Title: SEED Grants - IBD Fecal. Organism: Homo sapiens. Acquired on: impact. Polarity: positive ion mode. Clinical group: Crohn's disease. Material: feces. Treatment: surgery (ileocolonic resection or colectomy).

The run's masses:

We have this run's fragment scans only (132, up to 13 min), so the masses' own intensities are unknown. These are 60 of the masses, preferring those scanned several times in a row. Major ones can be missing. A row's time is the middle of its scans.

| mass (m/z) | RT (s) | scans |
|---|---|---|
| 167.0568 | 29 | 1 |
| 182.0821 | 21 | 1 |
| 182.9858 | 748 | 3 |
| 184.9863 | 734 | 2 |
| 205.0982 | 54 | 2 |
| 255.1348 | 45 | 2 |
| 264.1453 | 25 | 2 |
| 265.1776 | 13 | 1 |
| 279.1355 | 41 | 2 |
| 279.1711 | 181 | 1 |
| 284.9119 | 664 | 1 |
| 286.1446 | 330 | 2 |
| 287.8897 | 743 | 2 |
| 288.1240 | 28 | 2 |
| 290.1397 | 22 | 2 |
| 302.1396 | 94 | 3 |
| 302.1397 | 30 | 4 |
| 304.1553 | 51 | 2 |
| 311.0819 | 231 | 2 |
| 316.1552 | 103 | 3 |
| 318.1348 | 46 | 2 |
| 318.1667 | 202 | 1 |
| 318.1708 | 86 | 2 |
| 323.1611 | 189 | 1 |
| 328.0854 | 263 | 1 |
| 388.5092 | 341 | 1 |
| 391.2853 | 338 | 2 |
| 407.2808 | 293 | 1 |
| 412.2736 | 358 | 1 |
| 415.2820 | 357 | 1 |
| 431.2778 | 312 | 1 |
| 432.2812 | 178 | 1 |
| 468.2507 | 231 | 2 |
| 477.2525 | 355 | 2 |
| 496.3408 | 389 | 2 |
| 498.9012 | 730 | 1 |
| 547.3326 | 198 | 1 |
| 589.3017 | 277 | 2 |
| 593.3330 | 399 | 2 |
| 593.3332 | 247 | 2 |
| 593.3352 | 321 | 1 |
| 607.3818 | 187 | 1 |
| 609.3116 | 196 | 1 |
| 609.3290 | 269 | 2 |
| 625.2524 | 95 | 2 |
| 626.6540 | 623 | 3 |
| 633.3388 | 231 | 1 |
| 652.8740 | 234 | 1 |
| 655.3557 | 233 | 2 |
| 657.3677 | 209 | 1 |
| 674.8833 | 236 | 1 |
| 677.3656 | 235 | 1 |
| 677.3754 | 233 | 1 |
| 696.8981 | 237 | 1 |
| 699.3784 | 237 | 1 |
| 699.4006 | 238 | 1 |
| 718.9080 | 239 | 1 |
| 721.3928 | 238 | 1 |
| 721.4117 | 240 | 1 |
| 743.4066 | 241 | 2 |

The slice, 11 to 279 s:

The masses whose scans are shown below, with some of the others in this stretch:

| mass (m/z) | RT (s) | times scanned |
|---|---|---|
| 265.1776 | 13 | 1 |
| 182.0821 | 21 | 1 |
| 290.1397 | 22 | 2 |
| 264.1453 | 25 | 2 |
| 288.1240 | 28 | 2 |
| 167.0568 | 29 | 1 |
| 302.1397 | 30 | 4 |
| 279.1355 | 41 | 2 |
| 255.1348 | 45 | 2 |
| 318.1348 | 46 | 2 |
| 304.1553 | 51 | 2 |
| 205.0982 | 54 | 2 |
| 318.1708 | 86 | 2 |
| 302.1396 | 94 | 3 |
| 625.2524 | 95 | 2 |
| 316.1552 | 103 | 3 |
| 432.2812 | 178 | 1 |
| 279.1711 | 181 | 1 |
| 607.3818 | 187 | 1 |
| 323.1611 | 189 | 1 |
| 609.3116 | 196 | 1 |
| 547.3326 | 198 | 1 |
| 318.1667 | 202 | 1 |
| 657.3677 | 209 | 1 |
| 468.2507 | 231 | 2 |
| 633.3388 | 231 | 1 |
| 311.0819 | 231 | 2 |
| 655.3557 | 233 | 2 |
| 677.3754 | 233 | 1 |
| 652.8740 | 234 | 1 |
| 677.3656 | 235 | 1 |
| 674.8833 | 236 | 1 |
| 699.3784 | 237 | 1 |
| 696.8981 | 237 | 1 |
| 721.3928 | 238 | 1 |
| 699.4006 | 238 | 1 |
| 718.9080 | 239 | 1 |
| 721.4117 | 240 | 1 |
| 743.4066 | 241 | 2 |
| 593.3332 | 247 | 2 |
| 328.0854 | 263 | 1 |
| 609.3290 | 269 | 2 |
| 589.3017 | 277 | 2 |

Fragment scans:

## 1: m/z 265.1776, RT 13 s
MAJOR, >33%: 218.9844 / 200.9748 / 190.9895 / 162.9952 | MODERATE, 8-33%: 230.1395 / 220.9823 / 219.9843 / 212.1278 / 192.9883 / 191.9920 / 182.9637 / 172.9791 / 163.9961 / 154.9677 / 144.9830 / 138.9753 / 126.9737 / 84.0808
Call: Ion formula probably C11H25N2O5+. A better scan would help confirm this. Much of the strong signal is not assigned to this ion.

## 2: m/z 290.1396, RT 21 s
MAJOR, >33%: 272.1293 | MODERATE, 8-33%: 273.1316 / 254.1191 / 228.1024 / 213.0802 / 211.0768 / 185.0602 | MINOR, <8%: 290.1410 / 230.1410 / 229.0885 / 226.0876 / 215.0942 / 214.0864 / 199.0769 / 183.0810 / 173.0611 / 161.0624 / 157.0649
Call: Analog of Nalbuphine (Oc1ccc2c3c1OC1C(O)CCC4(O)C(C2)N(CC2CCC2)CCC314); mass difference -68.0626, -C5H8. 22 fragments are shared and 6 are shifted. That gives C16H19NO4 ([M+H]+). The formula is firmer than the structure.
Fragment ions: 157.0649 C11H9O+ | 173.0611 C11H9O2+ | 183.0810 C13H11O+ | 185.0602 C12H9O2+ | 199.0769 C13H11O2+ (C3H9NO2 lost) | 211.0768 C14H11O2+ | 226.0876 C14H12NO2+ | 228.1024 C14H14NO2+ (C2H6O2 lost) | 254.1191 C16H16NO2+ (2 H2O lost) | 272.1293 C16H18NO3+ (H2O lost) | 290.1410 C16H20NO4+ (precursor)

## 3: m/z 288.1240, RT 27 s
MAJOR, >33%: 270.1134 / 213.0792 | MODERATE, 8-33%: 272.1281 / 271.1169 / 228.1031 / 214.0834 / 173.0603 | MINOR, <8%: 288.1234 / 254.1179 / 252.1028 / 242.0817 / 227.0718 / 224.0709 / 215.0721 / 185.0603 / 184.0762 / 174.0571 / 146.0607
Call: C16H18NO4+; most likely C16H17NO4 as [M+H]+. No structure assigned.
Candidates for C16H17NO4 [M+H]+, with the chance of each: Noroxymorphone, O=C1CCC2(O)C3Cc4ccc(O)c5c4C2(CCN3)C1O5, p=0.46 | CN1CC23c4c5ccc(O)c4OC2C(=O)CCC3(O)C1C5, p=0.13 | O=C1CCC2(O)C3NCC34CC2(C1)c1c4ccc(O)c1O, p=0.05 | O=C1CCC2(O)C3Cc4c(cc(O)c5c4O5)C2(CCN3)C1, p=0.05 | other, p=0.31
Fragment ions: 173.0603 C11H9O2+ | 184.0762 C12H10NO+ | 185.0603 C12H9O2+ | 215.0721 C13H11O3+ (C3H7NO lost) | 228.1031 C14H14NO2+ (C2H4O2 lost) | 270.1134 C16H16NO3+ (H2O lost) | 288.1234 C16H18NO4+ (precursor)

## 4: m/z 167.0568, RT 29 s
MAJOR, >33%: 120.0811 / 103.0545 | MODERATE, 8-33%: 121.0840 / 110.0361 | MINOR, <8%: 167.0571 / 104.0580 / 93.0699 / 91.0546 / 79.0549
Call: The ion is C6H7N4O2+. Much of the strong signal is not assigned to this ion.

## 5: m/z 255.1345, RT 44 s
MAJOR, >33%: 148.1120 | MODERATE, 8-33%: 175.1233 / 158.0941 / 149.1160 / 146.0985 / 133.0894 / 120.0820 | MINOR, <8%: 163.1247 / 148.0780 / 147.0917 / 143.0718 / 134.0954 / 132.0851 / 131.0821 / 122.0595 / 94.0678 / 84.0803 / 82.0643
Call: C12H19N2O4+; most likely C12H18N2O4 as [M+H]+. No structure assigned.
Fragment ions: 84.0803 C5H10N+ | 120.0820 C8H10N+ | 131.0821 C5H11N2O2+ | 143.0718 C7H11O3+ | 147.0917 C9H11N2+ | 148.1120 C10H14N+ | 163.1247 C10H15N2+ (C2H4O4 lost) | 175.1233 C11H15N2+ (CH4O4 lost)

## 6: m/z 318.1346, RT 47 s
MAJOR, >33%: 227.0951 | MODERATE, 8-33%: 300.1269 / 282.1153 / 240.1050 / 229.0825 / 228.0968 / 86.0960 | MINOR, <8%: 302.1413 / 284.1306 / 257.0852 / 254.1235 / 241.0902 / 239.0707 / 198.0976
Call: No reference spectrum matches. Ranked ion formulas (unconfirmed): C14H24NO5S+, score 0.09. Losses from the precursor: H2O to 300.1269, 2 H2O to 282.1153. Fragments with one fitting formula: 86.0960 C5H12N+.

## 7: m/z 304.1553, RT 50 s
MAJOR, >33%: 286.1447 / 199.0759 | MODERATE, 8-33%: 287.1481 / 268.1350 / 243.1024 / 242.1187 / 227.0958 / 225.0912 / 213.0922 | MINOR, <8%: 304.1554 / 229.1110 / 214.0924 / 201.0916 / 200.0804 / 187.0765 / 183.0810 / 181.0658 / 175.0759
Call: C17H22NO4+; most likely C17H21NO4 as [M+H]+. No structure assigned.
Candidates for C17H21NO4 [M+H]+, with the chance of each: nor-6-Oxycodol, COc1ccc2c3c1OC1C(O)CCC4(O)C(C2)NCCC314, p=0.38 | Hydromorphinol, CN1CCC23c4c5ccc(O)c4OC2C(O)CCC3(O)C1C5, p=0.11 | COc1ccc2c(c1O)C13CCNC(C2)C1(O)CCC(=O)C3, p=0.07 | other, p=0.44
Fragment ions: 175.0759 C11H11O2+ | 183.0810 C13H11O+ | 187.0765 C12H11O2+ | 199.0759 C13H11O2+ | 201.0916 C13H13O2+ | 213.0922 C14H13O2+ (C3H9NO2 lost) | 225.0912 C15H13O2+ | 242.1187 C15H16NO2+ (C2H6O2 lost) | 243.1024 C15H15O3+ (C2H7NO lost) | 268.1350 C17H18NO2+ (2 H2O lost) | 286.1447 C17H20NO3+ (H2O lost) | 304.1554 C17H22NO4+ (precursor)

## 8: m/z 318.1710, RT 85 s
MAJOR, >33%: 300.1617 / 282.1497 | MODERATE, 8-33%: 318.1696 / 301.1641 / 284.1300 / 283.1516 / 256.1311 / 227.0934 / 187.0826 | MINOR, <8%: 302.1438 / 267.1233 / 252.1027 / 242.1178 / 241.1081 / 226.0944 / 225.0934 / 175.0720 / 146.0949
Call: The ion is C18H24NO4+.
Fragment ions: 225.0934 C15H13O2+ | 242.1178 C15H16NO2+ (C3H8O2 lost) | 252.1027 C16H14NO2+ | 282.1497 C18H20NO2+ (2 H2O lost) | 284.1300 C17H18NO3+ | 300.1617 C18H22NO3+ (H2O lost) | 318.1696 C18H24NO4+ (precursor)

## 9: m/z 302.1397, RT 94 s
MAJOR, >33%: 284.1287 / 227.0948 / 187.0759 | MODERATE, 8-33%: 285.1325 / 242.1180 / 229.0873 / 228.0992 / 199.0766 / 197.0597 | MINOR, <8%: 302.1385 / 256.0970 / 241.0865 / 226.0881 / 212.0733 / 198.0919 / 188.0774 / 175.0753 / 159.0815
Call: C17H20NO4+; most likely C17H19NO4 as [M+H]+. No structure assigned. Class: Phenanthrenes and derivatives.
Fragment ions: 159.0815 C11H11O+ | 175.0753 C11H11O2+ | 187.0759 C12H11O2+ | 197.0597 C13H9O2+ | 198.0919 C13H12NO+ | 199.0766 C13H11O2+ | 226.0881 C14H12NO2+ (C3H8O2 lost) | 229.0873 C14H13O3+ (C3H7NO lost) | 241.0865 C15H13O3+ (C2H7NO lost) | 242.1180 C15H16NO2+ (C2H4O2 lost) | 284.1287 C17H18NO3+ (H2O lost) | 302.1385 C17H20NO4+ (precursor)

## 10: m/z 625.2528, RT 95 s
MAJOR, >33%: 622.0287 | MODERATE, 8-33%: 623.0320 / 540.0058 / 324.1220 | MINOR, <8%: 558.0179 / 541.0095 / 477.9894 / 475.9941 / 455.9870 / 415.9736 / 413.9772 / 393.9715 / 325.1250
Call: Appears at about the same time as scan 9, and the two masses fit one molecule, C17H19NO4, as [M+H]+ there and [2M+Na]+ here. Without that clue: Ion formula probably C36H37N2O8+. Much of the strong signal is not assigned to this ion.

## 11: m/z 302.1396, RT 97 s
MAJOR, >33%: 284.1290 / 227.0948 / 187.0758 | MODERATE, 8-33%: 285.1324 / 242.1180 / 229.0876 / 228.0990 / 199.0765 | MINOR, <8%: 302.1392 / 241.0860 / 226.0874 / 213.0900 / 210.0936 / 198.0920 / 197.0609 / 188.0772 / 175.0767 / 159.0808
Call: C17H20NO4+; most likely C17H19NO4 as [M+H]+. No structure assigned.
Fragment ions: 159.0808 C11H11O+ | 175.0767 C11H11O2+ | 187.0758 C12H11O2+ | 197.0609 C13H9O2+ | 198.0920 C13H12NO+ | 199.0765 C13H11O2+ | 226.0874 C14H12NO2+ (C3H8O2 lost) | 229.0876 C14H13O3+ (C3H7NO lost) | 241.0860 C15H13O3+ (C2H7NO lost) | 242.1180 C15H16NO2+ (C2H4O2 lost) | 284.1290 C17H18NO3+ (H2O lost) | 302.1392 C17H20NO4+ (precursor)

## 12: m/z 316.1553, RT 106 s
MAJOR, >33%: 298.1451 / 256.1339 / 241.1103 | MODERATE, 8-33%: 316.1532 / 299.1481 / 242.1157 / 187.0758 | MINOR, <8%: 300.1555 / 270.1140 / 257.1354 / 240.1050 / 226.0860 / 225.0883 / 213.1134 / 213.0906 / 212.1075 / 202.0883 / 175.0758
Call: [M+H]+, C18H21NO4, COc1ccc2c3c1OC1C(=O)CCC4(O)C(C2)N(C)CCC314, oxycodone [level 2]. Class: Benzenoids > Phenanthrenes and derivatives.
Fragment ions: 175.0758 C11H11O2+ | 187.0758 C12H11O2+ | 202.0883 C12H12NO2+ | 212.1075 C14H14NO+ | 213.0906 C14H13O2+ | 213.1134 C11H17O4+ | 226.0860 C14H12NO2+ (C4H10O2 lost) | 256.1339 C16H18NO2+ (C2H4O2 lost) | 270.1140 C16H16NO3+ (C2H6O lost) | 298.1451 C18H20NO3+ (H2O lost) | 316.1532 C18H22NO4+ (precursor)

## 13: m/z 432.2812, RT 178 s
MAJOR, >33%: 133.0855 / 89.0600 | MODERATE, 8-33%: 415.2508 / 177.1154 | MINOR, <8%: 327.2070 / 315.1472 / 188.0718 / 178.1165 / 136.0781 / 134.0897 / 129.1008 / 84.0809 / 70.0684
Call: The ion is C18H42NO10+.
Fragment ions: 89.0600 C4H9O2+ | 133.0855 C6H13O3+ | 188.0718 C11H10NO2+

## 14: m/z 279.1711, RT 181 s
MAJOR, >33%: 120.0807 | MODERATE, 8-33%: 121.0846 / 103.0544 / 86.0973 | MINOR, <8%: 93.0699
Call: [M+H]+ of C15H22N2O3; a weak lead is H-Phe-Leu-OH, CC(C)CC(NC(=O)C(N)Cc1ccccc1)C(=O)O or something close to it. Class: Carboxylic acids and derivatives.
Fragment ions: 86.0973 C5H12N+ | 103.0544 C8H7+ | 120.0807 C8H10N+

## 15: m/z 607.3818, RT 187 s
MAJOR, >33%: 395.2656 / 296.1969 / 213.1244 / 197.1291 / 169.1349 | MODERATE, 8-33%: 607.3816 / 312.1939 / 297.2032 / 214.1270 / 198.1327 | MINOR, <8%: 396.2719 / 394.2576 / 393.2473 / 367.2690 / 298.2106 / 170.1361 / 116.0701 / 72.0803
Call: [M+H]+ of C30H50N6O7; a weak lead is CC(C)C(NC(=O)C1CCCN1)C(=O)NC(C(=O)NC(C(=O)N1CCCC1C(=O)N1CCCC1C(=O)O)C(C)C)C(C)C or something close to it. Class: Polypeptides.
Fragment ions: 72.0803 C4H10N+ | 116.0701 C5H10NO2+ | 169.1349 C9H17N2O+ | 197.1291 C10H17N2O2+ | 213.1244 C10H17N2O3+ | 296.1969 C15H26N3O3+ | 298.2106 C10H28N5O5+ | 312.1939 C15H26N3O4+ | 607.3816 C30H51N6O7+ (precursor)

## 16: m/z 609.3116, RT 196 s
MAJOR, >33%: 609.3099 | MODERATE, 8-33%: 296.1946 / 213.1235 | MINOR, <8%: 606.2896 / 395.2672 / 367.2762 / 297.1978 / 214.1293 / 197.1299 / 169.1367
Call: The ion is C26H50NaO14+. Another ion of the same compound would help confirm this.

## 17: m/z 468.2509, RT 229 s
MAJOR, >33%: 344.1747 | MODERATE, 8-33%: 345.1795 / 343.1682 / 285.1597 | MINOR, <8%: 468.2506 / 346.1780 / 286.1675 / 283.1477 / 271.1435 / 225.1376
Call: Ion formula probably C26H34N3O5+. A better scan would help confirm this.
Fragment ions: 225.1376 C15H17N2+ | 285.1597 C17H21N2O2+ | 468.2506 C26H34N3O5+ (precursor)

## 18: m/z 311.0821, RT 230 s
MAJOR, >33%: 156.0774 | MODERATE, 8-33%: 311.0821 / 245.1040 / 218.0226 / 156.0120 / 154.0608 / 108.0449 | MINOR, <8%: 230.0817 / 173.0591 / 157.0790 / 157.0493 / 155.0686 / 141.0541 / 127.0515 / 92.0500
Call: [M+H]+ of C12H14N4O4S, probably Sulfadimethoxine, COc1cc(NS(=O)(=O)c2ccc(N)cc2)nc(OC)n1. Class: Benzene and substituted derivatives.
Candidates for C12H14N4O4S [M+H]+, with the chance of each: Sulfadimethoxine, COc1cc(NS(=O)(=O)c2ccc(N)cc2)nc(OC)n1, p=0.79 | sulphamoprine, COc1cc(OC)nc(NS(=O)(=O)c2ccc(N)cc2)n1, p=0.09 | Sulfadoxine, COc1ncnc(NS(=O)(=O)c2ccc(N)cc2)c1OC, p=0.05 | other, p=0.07
Fragment ions: 92.0500 C6H6N+ | 108.0449 C6H6NO+ | 141.0541 C7H9O3+ | 154.0608 C6H8N3O2+ | 156.0120 C6H6NO2S+ | 156.0774 C6H10N3O2+ | 157.0493 C7H9O4+ | 218.0226 C6H8N3O4S+ (C6H7N lost) | 245.1040 C12H13N4O2+ (H2O2S lost) | 311.0821 C12H15N4O4S+ (precursor)

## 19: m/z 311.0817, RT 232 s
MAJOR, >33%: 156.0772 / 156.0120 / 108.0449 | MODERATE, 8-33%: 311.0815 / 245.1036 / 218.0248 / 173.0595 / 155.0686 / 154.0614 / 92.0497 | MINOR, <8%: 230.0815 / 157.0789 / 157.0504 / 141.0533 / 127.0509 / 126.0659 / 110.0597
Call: [M+H]+ of C12H14N4O4S, probably Sulfadimethoxine, COc1cc(NS(=O)(=O)c2ccc(N)cc2)nc(OC)n1.
Candidates for C12H14N4O4S [M+H]+, with the chance of each: Sulfadimethoxine, COc1cc(NS(=O)(=O)c2ccc(N)cc2)nc(OC)n1, p=0.79 | sulphamoprine, COc1cc(OC)nc(NS(=O)(=O)c2ccc(N)cc2)n1, p=0.09 | Sulfadoxine, COc1ncnc(NS(=O)(=O)c2ccc(N)cc2)c1OC, p=0.05 | other, p=0.07
Fragment ions: 92.0497 C6H6N+ | 108.0449 C6H6NO+ | 154.0614 C6H8N3O2+ | 156.0120 C6H6NO2S+ | 156.0772 C6H10N3O2+ | 218.0248 C6H8N3O4S+ (C6H7N lost) | 245.1036 C12H13N4O2+ (H2O2S lost) | 311.0815 C12H15N4O4S+ (precursor)

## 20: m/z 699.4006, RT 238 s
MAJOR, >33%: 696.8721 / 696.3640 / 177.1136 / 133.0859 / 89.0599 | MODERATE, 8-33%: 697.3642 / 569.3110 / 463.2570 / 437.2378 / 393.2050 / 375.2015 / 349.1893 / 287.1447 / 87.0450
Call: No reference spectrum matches. No formula scored well. Fragments with one fitting formula: 89.0599 C4H9O2+, 87.0450 C4H7O2+. Often a marker: 89.0599 (polyethylene glycol unit); isomers are possible.

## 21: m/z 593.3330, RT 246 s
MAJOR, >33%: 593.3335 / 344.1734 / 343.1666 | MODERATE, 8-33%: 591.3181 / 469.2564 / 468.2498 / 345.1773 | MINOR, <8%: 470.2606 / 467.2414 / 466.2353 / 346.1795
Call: C33H45N4O6+; most likely C33H44N4O6 as [M+H]+. No structure assigned. Class: Tetrapyrroles and derivatives.
Candidates for C33H44N4O6 [M+H]+, with the chance of each: CCC1=C(C)C(=O)NC1CC1=NC(=Cc2[nH]c(CC3NC(=O)C(CC)C3C)c(C)c2CCC(=O)O)C(CCC(=O)O)=C1C (in silico), p=0.12 | CCC=C(C)C(Cc1[nH]c(C=C2N=C(CC3NC(=O)C(C)=C3CC)C(C)=C2CCC(=O)O)c(CCC(=O)O)c1C)NC=O, p=0.04 | other, p=0.84
Fragment ions: 343.1666 C19H23N2O4+ | 467.2414 C28H35O6+ | 468.2498 C26H34N3O5+ | 469.2564 C28H37O6+ | 593.3335 C33H45N4O6+ (precursor)

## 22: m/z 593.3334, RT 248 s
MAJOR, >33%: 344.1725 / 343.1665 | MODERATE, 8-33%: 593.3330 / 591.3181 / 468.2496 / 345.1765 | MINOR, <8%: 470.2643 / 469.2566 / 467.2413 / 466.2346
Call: C33H45N4O6+; most likely C33H44N4O6 as [M+H]+. No structure assigned. Class: Tetrapyrroles and derivatives.
Candidates for C33H44N4O6 [M+H]+, with the chance of each: CCC1=C(C)C(=O)NC1CC1=NC(=Cc2[nH]c(CC3NC(=O)C(CC)C3C)c(C)c2CCC(=O)O)C(CCC(=O)O)=C1C (in silico), p=0.12 | CCC=C(C)C(Cc1[nH]c(C=C2N=C(CC3NC(=O)C(C)=C3CC)C(C)=C2CCC(=O)O)c(CCC(=O)O)c1C)NC=O, p=0.04 | other, p=0.84
Fragment ions: 343.1665 C19H23N2O4+ | 466.2346 C26H32N3O5+ | 467.2413 C28H35O6+ | 468.2496 C26H34N3O5+ | 469.2566 C28H37O6+ | 470.2643 C26H36N3O5+ | 593.3330 C33H45N4O6+ (precursor)

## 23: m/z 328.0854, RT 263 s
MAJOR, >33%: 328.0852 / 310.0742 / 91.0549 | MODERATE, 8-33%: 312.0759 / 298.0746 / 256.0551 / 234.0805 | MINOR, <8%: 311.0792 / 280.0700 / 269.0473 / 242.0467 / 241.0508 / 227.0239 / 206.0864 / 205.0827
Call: C17H15ClN3O2+; most likely C17H14ClN3O2 as [M+H]+. No structure assigned.
Candidates for C17H14ClN3O2 [M+H]+, with the chance of each: Cc1nnc(CO)n1-c1ccc(Cl)cc1C(=O)c1ccccc1, p=0.48 | other, p=0.52
Fragment ions: 91.0549 C7H7+ | 242.0467 C13H9ClN3+ (C4H6O2 lost) | 256.0551 C15H11ClNO+ (C2H4N2O lost) | 269.0473 C15H10ClN2O+ (C2H5NO lost) | 298.0746 C16H13ClN3O+ (CH2O lost) | 310.0742 C17H13ClN3O+ (H2O lost) | 328.0852 C17H15ClN3O2+ (precursor)

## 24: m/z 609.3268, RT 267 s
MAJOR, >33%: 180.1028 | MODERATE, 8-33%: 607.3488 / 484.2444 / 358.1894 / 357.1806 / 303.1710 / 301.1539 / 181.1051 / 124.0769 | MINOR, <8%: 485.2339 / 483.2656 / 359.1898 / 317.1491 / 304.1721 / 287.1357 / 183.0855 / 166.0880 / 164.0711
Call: C33H45N4O7+; most likely C33H44N4O7 as [M+H]+. No structure assigned. Class: Tetrapyrroles and derivatives.
Fragment ions: 124.0769 C7H10NO+ | 164.0711 C9H10NO2+ | 166.0880 C9H12NO2+ | 180.1028 C10H14NO2+ | 287.1357 C11H19N4O5+ | 303.1710 C17H23N2O3+ | 484.2444 C26H34N3O6+ | 485.2339 C31H33O5+

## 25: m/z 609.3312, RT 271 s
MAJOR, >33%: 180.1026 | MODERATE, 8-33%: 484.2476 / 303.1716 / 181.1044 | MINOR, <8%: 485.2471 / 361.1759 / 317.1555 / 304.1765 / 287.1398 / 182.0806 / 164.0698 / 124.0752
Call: C33H45N4O7+; most likely C33H44N4O7 as [M+H]+. No structure assigned. Class: Tetrapyrroles and derivatives.
Fragment ions: 124.0752 C7H10NO+ | 180.1026 C10H14NO2+ | 287.1398 C16H19N2O3+ | 303.1716 C17H23N2O3+ | 485.2471 C30H33N2O4+

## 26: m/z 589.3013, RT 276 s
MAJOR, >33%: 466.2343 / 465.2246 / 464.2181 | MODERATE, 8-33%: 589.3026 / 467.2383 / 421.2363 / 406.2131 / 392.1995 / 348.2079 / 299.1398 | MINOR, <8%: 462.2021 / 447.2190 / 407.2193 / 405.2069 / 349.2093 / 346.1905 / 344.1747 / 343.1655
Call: C33H41N4O6+; most likely C33H40N4O6 as [M+H]+. No structure assigned.
Candidates for C33H40N4O6 [M+H]+, with the chance of each: CC=C1C(=CC2=NC(=Cc3[nH]c(CC4NC(=O)C(CC)=C4C)c(C)c3CCC(=O)O)C(CCC(=O)O)=C2C)NC(=O)C1C (in silico), p=0.13 | other, p=0.87
Fragment ions: 299.1398 C17H19N2O3+ | 343.1655 C19H23N2O4+ | 344.1747 C22H22N3O+ | 346.1905 C22H24N3O+ | 348.2079 C22H26N3O+ | 405.2069 C26H29O4+ | 406.2131 C24H28N3O3+ | 447.2190 C28H31O5+ | 462.2021 C26H28N3O5+ | 464.2181 C26H30N3O5+ | 465.2246 C28H33O6+ | 466.2343 C26H32N3O5+ | 589.3026 C33H41N4O6+ (precursor)

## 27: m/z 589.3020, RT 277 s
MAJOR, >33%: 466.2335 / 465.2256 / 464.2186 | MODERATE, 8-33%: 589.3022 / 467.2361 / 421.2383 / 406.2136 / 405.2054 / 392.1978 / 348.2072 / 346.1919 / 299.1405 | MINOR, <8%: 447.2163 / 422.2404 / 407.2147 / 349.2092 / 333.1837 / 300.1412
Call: C33H41N4O6+; most likely C33H40N4O6 as [M+H]+. No structure assigned. Class: Tetrapyrroles and derivatives.
Candidates for C33H40N4O6 [M+H]+, with the chance of each: CC=C1C(=CC2=NC(=Cc3[nH]c(CC4NC(=O)C(CC)=C4C)c(C)c3CCC(=O)O)C(CCC(=O)O)=C2C)NC(=O)C1C (in silico), p=0.13 | other, p=0.87
Fragment ions: 299.1405 C17H19N2O3+ | 346.1919 C22H24N3O+ | 348.2072 C22H26N3O+ | 392.1978 C23H26N3O3+ | 406.2136 C24H28N3O3+ | 447.2163 C28H31O5+ | 464.2186 C26H30N3O5+ | 465.2256 C28H33O6+ | 466.2335 C26H32N3O5+ | 589.3022 C33H41N4O6+ (precursor)

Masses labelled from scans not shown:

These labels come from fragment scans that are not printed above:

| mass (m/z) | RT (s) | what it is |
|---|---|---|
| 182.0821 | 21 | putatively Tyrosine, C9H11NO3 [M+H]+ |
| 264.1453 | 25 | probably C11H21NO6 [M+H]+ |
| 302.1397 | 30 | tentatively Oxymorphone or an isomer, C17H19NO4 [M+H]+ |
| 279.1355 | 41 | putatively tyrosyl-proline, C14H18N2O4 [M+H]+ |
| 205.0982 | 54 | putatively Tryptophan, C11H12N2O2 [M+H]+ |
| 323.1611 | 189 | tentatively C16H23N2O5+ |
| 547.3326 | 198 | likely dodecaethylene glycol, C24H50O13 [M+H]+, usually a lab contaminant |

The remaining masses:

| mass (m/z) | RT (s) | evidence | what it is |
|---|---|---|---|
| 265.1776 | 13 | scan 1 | tentatively C11H25N2O5+ (the spectrum may be mixed) |
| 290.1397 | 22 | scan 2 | probably C16H19NO4 [M+H]+ |
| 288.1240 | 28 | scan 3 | probably C16H17NO4 [M+H]+ |
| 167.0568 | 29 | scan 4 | probably C6H7N4O2+ (the spectrum may be mixed) |
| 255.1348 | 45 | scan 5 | probably C12H18N2O4 [M+H]+ |
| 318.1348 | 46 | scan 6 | unassigned |
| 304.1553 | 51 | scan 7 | probably C17H21NO4 [M+H]+ |
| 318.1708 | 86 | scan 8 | C18H24NO4+ |
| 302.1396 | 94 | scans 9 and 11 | probably C17H19NO4 [M+H]+ |
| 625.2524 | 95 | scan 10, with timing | tentatively C36H37N2O8+ (the spectrum may be mixed), though it may just be [2M+Na]+ of the molecule that gives 302.1396 (C17H19NO4) |
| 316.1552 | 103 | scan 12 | putatively oxycodone, C18H21NO4 [M+H]+ |
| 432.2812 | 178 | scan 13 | C18H42NO10+ |
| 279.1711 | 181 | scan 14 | tentatively H-Phe-Leu-OH or an isomer, C15H22N2O3 [M+H]+ |
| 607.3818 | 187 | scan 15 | tentatively CC(C)C(NC(=O)C1CCCN1)C(=O)NC(C(=O)NC(C(=O)N1CCCC1C(=O)N1CCCC1C(=O)O)C(C)C)C(C)C or an isomer, C30H50N6O7 [M+H]+ |
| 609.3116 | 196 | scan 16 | probably C26H50NaO14+ |
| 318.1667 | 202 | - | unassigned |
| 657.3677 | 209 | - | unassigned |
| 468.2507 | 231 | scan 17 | tentatively C26H34N3O5+ |
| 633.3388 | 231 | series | likely a PEG-type polymer or detergent, one of a series 44.026 Da apart in neutral mass |
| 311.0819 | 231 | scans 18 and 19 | likely Sulfadimethoxine, C12H14N4O4S [M+H]+, often an added standard |
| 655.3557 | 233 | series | likely a PEG-type polymer or detergent, one of a series 44.026 Da apart in neutral mass |
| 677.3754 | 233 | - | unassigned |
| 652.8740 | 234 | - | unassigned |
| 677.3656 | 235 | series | likely a PEG-type polymer or detergent, one of a series 44.026 Da apart in neutral mass |
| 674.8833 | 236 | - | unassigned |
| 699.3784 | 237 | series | likely a PEG-type polymer or detergent, one of a series 44.026 Da apart in neutral mass |
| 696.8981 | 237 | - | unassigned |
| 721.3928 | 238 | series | likely a PEG-type polymer or detergent, one of a series 44.026 Da apart in neutral mass |
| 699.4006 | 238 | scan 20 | unassigned |
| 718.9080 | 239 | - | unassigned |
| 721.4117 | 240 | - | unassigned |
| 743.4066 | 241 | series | likely a PEG-type polymer or detergent, one of a series 44.026 Da apart in neutral mass |
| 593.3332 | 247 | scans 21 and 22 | probably C33H44N4O6 [M+H]+ |
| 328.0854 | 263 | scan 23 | probably C17H14ClN3O2 [M+H]+ |
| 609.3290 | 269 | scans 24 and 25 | probably C33H44N4O7 [M+H]+ |
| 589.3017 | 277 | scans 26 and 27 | probably C33H40N4O6 [M+H]+ |